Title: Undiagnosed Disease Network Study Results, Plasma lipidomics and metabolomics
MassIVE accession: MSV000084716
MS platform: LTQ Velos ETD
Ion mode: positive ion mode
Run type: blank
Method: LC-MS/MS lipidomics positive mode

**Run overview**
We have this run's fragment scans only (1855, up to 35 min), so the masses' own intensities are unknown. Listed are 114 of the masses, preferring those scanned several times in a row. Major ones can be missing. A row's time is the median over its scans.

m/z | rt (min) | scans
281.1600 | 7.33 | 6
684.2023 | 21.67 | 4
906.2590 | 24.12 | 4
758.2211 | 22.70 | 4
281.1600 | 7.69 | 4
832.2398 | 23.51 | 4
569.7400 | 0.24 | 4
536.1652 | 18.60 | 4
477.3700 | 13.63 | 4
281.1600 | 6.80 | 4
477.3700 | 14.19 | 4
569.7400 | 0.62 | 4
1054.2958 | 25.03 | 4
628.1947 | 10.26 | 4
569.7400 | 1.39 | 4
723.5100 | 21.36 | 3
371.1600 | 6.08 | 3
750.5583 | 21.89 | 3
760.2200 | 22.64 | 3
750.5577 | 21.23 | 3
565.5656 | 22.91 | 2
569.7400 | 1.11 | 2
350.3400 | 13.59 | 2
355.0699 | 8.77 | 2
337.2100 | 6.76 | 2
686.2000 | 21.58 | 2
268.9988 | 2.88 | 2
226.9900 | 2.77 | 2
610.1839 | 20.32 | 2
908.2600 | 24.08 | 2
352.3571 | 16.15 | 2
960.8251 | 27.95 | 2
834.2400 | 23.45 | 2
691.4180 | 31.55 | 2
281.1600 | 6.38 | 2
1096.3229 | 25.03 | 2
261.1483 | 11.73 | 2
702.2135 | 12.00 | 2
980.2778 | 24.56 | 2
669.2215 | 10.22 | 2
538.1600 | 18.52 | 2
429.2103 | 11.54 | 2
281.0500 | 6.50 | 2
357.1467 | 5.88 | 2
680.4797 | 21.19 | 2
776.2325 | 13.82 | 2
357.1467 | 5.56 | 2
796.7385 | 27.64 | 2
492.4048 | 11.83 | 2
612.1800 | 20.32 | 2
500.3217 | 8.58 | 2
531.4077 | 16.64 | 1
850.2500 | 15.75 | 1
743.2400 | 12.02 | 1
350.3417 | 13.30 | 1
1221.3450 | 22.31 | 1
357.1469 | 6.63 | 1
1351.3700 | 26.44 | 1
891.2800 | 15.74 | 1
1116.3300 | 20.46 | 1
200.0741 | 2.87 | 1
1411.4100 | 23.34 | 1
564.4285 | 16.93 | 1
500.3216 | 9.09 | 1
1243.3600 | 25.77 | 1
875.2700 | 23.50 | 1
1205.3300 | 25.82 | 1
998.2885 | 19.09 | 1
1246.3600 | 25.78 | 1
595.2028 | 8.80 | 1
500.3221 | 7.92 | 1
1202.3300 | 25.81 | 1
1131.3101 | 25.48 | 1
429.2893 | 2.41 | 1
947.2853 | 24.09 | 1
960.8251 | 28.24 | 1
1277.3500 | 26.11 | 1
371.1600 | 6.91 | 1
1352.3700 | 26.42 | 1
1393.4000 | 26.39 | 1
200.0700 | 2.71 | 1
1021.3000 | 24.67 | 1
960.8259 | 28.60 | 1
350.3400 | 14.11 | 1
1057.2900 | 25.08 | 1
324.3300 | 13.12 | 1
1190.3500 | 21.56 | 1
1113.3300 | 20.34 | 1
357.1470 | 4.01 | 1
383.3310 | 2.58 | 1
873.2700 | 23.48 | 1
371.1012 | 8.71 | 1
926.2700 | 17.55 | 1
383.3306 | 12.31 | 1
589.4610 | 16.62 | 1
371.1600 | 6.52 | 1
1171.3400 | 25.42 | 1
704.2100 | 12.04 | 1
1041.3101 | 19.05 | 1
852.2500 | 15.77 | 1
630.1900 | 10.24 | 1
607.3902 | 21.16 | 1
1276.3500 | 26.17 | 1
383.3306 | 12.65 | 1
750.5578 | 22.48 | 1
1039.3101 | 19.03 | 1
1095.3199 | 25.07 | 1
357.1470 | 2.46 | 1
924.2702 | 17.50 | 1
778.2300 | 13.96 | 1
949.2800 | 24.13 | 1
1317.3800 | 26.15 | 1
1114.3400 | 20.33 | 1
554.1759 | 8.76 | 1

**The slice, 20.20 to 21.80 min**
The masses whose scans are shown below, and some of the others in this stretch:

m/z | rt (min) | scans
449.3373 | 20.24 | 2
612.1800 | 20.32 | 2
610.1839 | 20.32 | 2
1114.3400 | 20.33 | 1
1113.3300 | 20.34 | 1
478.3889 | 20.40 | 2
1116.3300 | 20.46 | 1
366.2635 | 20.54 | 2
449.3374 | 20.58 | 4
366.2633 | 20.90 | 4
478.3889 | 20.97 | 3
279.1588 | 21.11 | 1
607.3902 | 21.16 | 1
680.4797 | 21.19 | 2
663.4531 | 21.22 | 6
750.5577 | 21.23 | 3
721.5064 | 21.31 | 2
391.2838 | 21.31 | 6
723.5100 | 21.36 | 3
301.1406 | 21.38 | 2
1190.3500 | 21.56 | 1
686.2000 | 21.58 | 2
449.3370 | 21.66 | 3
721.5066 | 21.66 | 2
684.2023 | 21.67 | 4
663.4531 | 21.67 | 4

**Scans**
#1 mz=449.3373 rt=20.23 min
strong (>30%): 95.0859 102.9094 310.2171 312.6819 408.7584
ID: Best ion formula, uncertain: C26H45N2O4+.

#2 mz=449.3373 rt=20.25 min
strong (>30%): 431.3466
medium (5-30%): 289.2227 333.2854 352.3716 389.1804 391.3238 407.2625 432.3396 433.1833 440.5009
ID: Best ion formula, uncertain: C26H45N2O4+. A better scan would help confirm this. Much of the strong signal is not assigned to this ion.

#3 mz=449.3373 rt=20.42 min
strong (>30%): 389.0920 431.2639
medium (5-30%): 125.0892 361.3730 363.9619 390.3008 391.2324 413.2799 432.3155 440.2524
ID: Best ion formula, uncertain: C26H45N2O4+. A better scan would help confirm this. Much of the strong signal is not assigned to this ion.

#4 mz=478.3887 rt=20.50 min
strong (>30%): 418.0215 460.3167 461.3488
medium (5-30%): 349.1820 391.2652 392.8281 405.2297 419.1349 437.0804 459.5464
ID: Best ion formula, uncertain: C29H52NO4+. A better scan would help confirm this. Much of the strong signal is not assigned to this ion.

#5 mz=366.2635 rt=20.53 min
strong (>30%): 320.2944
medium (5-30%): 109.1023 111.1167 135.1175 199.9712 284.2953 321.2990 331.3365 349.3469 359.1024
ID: By mass alone: 135.1175 C10H15+, 111.1167 C8H15+, 109.1023 C8H13+.

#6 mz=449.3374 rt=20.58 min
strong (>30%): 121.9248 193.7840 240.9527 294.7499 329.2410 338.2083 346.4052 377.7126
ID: Best ion formula, uncertain: C26H45N2O4+. A better scan would help confirm this.

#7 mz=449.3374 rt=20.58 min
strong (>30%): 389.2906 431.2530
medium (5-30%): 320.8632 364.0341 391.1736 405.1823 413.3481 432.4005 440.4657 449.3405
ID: Best ion formula, uncertain: C26H45N2O4+. A better scan would help confirm this. Much of the strong signal is not assigned to this ion.

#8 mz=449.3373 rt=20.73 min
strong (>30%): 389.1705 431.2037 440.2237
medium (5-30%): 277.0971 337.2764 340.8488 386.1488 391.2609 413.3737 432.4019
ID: Best ion formula, uncertain: C26H45N2O4+. A better scan would help confirm this. Much of the strong signal is not assigned to this ion.

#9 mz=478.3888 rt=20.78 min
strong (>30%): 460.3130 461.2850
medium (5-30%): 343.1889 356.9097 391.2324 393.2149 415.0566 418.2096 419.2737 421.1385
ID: Best ion formula, uncertain: C29H52NO4+. A better scan would help confirm this. Much of the strong signal is not assigned to this ion.

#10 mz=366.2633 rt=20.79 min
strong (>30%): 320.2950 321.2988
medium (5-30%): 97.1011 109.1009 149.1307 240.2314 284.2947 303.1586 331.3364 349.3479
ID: Ion formula C21H36NO4+; adduct and structure open. A better scan would help confirm this.

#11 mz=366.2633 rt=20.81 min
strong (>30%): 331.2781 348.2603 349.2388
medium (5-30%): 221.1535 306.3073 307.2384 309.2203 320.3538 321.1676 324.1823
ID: Ion formula C21H36NO4+; adduct and structure open. Much of the strong signal is not assigned to this ion.

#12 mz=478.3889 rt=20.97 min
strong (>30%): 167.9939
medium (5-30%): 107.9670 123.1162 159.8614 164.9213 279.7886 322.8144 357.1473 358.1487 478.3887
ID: By mass alone: 123.1162 C9H15+.

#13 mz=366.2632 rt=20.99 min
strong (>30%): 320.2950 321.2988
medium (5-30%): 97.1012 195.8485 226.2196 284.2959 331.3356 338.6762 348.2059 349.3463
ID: Ion formula C21H36NO4+; adduct and structure open. A better scan would help confirm this.

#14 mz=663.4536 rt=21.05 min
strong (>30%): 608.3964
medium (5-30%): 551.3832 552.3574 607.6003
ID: [M+H]+ of C42H63O4P, probably Tris(2,4-di-tert-butylphenyl)phosphate, CC(C)(C)c1ccc(OP(=O)(Oc2ccc(C(C)(C)C)cc2C(C)(C)C)Oc2ccc(C(C)(C)C)cc2C(C)(C)C)c(C(C)(C)C)c1. Estimated probability 0.77. Class: Organic phosphoric acids and derivatives. A better scan would help confirm this.
Annotated peaks: 608.3964 C38H57O4P+•
Chance of each structure for C42H63O4P [M+H]+: Tris(2,4-di-tert-butylphenyl)phosphate, CC(C)(C)c1ccc(OP(=O)(Oc2ccc(C(C)(C)C)cc2C(C)(C)C)Oc2ccc(C(C)(C)C)cc2C(C)(C)C)c(C(C)(C)C)c1 (77%); other (23%)

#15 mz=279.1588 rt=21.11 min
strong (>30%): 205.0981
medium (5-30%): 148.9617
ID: Ion formula C16H23O4+; adduct and structure open. A better scan would help confirm this. Much of the strong signal is not assigned to this ion.

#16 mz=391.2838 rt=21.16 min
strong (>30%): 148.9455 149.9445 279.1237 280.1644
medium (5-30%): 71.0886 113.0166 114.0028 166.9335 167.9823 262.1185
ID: Best ion formula, uncertain: C24H39O4+. A better scan would help confirm this. Much of the strong signal is not assigned to this ion.

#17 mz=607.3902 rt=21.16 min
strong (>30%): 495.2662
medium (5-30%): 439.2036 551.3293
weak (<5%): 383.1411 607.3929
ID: Likely formula C38H55O4P ([M+H]+, ion C38H56O4P+). Estimated probability 0.88. Class: Organic phosphoric acids and derivatives.
Annotated peaks: 607.3929 C38H56O4P+ (precursor); 551.3293 C34H48O4P+ (loss of C4H8); 495.2662 C30H40O4P+; 439.2036 C26H32O4P+
Chance of each structure for C38H55O4P [M+H]+: CC(C)(C)c1ccc(OP(=O)(Oc2ccc(C(C)(C)C)cc2C(C)(C)C)Oc2ccc(C(C)(C)C)cc2C(C)(C)C)cc1 (in silico) (16%); (2-tert-butylphenyl) bis(2,4-ditert-butylphenyl) phosphate, CC(C)(C)c1ccc(OP(=O)(Oc2ccccc2C(C)(C)C)Oc2ccc(C(C)(C)C)cc2C(C)(C)C)c(C(C)(C)C)c1 (4%); other (80%)

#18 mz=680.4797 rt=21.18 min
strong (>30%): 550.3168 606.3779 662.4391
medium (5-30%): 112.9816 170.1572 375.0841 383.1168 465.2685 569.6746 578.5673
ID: Best ion formula, uncertain: C42H67NO4P+. This ion alone may not settle the call.

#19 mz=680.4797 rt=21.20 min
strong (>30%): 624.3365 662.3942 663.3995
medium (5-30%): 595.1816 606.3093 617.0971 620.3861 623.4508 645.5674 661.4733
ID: Best ion formula, uncertain: C42H67NO4P+. This ion alone may not settle the call. Much of the strong signal is not assigned to this ion.

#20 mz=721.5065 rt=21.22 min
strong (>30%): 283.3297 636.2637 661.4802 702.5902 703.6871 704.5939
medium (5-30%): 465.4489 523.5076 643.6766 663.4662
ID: Best ion formula, uncertain: C38H73O12+. A better scan would help confirm this. Much of the strong signal is not assigned to this ion.

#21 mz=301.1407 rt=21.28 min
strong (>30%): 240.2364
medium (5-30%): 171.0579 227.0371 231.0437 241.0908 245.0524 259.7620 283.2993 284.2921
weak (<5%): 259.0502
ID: Ion formula C16H22NaO4+; adduct and structure open. This ion alone may not settle the call. Much of the strong signal is not assigned to this ion.

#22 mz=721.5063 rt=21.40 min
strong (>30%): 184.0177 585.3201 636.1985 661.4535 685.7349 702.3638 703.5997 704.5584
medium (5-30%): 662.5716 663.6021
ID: Best ion formula, uncertain: C38H73O12+. A better scan would help confirm this. Much of the strong signal is not assigned to this ion.

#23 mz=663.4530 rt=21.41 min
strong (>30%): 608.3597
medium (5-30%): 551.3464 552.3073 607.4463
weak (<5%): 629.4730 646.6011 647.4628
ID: Ion formula C42H64O4P+; adduct and structure open. A better scan would help confirm this. Much of the strong signal is not assigned to this ion.

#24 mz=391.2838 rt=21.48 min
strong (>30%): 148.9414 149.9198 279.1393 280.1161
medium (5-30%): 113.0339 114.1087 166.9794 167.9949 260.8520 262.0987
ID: Best ion formula, uncertain: C24H39O4+. A better scan would help confirm this. Much of the strong signal is not assigned to this ion.

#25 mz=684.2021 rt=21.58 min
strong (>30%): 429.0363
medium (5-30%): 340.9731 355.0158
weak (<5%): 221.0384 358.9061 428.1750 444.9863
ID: Reads as siloxane background ion. A better scan would help confirm this. Estimated probability 0.93.

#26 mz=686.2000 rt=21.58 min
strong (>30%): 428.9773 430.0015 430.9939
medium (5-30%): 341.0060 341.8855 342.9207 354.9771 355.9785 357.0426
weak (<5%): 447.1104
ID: Reads as siloxane background ion. A better scan would help confirm this. Estimated probability 0.93.

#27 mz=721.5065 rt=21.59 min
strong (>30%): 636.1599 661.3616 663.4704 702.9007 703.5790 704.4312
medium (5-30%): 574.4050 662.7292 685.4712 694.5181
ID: Best ion formula, uncertain: C38H73O12+. A better scan would help confirm this.

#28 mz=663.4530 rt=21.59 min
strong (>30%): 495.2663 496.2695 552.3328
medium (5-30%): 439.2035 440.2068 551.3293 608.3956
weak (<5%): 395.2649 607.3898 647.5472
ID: [M+H]+ of C42H63O4P, probably Tris(2,4-di-tert-butylphenyl)phosphate, CC(C)(C)c1ccc(OP(=O)(Oc2ccc(C(C)(C)C)cc2C(C)(C)C)Oc2ccc(C(C)(C)C)cc2C(C)(C)C)c(C(C)(C)C)c1. Estimated probability 0.81. Class: Organic phosphoric acids and derivatives.
Annotated peaks: 608.3956 C38H57O4P+•; 552.3328 C34H49O4P+•; 551.3293 C34H48O4P+; 495.2663 C30H40O4P+; 439.2035 C26H32O4P+
Chance of each structure for C42H63O4P [M+H]+: Tris(2,4-di-tert-butylphenyl)phosphate, CC(C)(C)c1ccc(OP(=O)(Oc2ccc(C(C)(C)C)cc2C(C)(C)C)Oc2ccc(C(C)(C)C)cc2C(C)(C)C)c(C(C)(C)C)c1 (81%); other (19%)

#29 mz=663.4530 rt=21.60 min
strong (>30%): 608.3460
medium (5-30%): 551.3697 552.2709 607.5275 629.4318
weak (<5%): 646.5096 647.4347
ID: Ion formula C42H64O4P+; adduct and structure open. A better scan would help confirm this. Much of the strong signal is not assigned to this ion.

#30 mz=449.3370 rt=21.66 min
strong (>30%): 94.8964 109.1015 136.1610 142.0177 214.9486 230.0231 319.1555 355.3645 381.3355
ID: Best ion formula, uncertain: C26H45N2O4+. A better scan would help confirm this.

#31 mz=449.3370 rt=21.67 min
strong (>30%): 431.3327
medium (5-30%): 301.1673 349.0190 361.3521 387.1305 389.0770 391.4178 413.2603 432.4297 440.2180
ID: Best ion formula, uncertain: C26H45N2O4+. A better scan would help confirm this.

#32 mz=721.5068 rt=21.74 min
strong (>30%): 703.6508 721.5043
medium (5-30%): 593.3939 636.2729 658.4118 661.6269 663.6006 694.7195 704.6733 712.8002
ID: Best ion formula, uncertain: C38H73O12+. A better scan would help confirm this. Much of the strong signal is not assigned to this ion.

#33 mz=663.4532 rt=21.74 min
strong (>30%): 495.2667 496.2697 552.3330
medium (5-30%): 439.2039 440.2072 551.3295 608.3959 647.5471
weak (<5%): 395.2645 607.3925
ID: [M+H]+ of C42H63O4P, probably Tris(2,4-di-tert-butylphenyl)phosphate, CC(C)(C)c1ccc(OP(=O)(Oc2ccc(C(C)(C)C)cc2C(C)(C)C)Oc2ccc(C(C)(C)C)cc2C(C)(C)C)c(C(C)(C)C)c1. Estimated probability 0.81. Class: Organic phosphoric acids and derivatives.
Annotated peaks: 608.3959 C38H57O4P+•; 552.3330 C34H49O4P+•; 551.3295 C34H48O4P+; 495.2667 C30H40O4P+; 439.2039 C26H32O4P+
Chance of each structure for C42H63O4P [M+H]+: Tris(2,4-di-tert-butylphenyl)phosphate, CC(C)(C)c1ccc(OP(=O)(Oc2ccc(C(C)(C)C)cc2C(C)(C)C)Oc2ccc(C(C)(C)C)cc2C(C)(C)C)c(C(C)(C)C)c1 (81%); other (19%)

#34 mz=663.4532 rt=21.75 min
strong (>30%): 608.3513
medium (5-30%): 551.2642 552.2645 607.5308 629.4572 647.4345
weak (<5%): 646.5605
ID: Ion formula C42H64O4P+; adduct and structure open. A better scan would help confirm this. Much of the strong signal is not assigned to this ion.

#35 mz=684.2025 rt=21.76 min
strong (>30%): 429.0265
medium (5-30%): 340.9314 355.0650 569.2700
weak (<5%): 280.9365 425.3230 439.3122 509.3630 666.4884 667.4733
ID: Reads as siloxane background ion. A better scan would help confirm this. Estimated probability 0.93.

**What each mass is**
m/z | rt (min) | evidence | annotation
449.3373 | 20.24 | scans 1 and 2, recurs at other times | tentatively C26H45N2O4+ (perhaps background, or a peak's tail)
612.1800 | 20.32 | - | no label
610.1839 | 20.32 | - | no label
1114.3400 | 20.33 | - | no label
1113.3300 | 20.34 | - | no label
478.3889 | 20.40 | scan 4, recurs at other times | tentatively C29H52NO4+ (the spectrum may be mixed) (perhaps background, or a peak's tail)
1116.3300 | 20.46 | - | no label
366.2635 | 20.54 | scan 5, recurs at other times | no label (perhaps background, or a peak's tail)
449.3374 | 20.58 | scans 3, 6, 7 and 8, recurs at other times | tentatively C26H45N2O4+ (the spectrum may be mixed) (perhaps background, or a peak's tail)
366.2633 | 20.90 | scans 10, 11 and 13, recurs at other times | probably C21H36NO4+ (perhaps background, or a peak's tail)
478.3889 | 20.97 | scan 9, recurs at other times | tentatively C29H52NO4+ (the spectrum may be mixed) (perhaps background, or a peak's tail)
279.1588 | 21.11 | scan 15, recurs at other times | probably C16H23O4+ (the spectrum may be mixed) (perhaps background, or a peak's tail)
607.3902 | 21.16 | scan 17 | probably C38H55O4P [M+H]+
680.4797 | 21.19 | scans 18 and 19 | tentatively C42H67NO4P+
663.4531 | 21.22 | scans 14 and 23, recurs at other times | likely Tris(2,4-di-tert-butylphenyl)phosphate, C42H63O4P [M+H]+, usually a lab contaminant (perhaps background, or a peak's tail)
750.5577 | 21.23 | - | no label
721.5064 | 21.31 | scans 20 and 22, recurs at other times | tentatively C38H73O12+ (the spectrum may be mixed) (perhaps background, or a peak's tail)
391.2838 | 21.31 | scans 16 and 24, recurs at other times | tentatively C24H39O4+ (the spectrum may be mixed) (perhaps background, or a peak's tail)
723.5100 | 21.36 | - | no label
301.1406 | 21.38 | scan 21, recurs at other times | probably C16H22NaO4+ (the spectrum may be mixed) (perhaps background, or a peak's tail)
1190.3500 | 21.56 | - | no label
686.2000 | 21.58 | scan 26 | probably a siloxane background ion
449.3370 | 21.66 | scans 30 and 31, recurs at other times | tentatively C26H45N2O4+ (perhaps background, or a peak's tail)
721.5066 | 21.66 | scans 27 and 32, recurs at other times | tentatively C38H73O12+ (perhaps background, or a peak's tail)
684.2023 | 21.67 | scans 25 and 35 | probably a siloxane background ion
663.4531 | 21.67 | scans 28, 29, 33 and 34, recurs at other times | likely Tris(2,4-di-tert-butylphenyl)phosphate, C42H63O4P [M+H]+, usually a lab contaminant (perhaps background, or a peak's tail)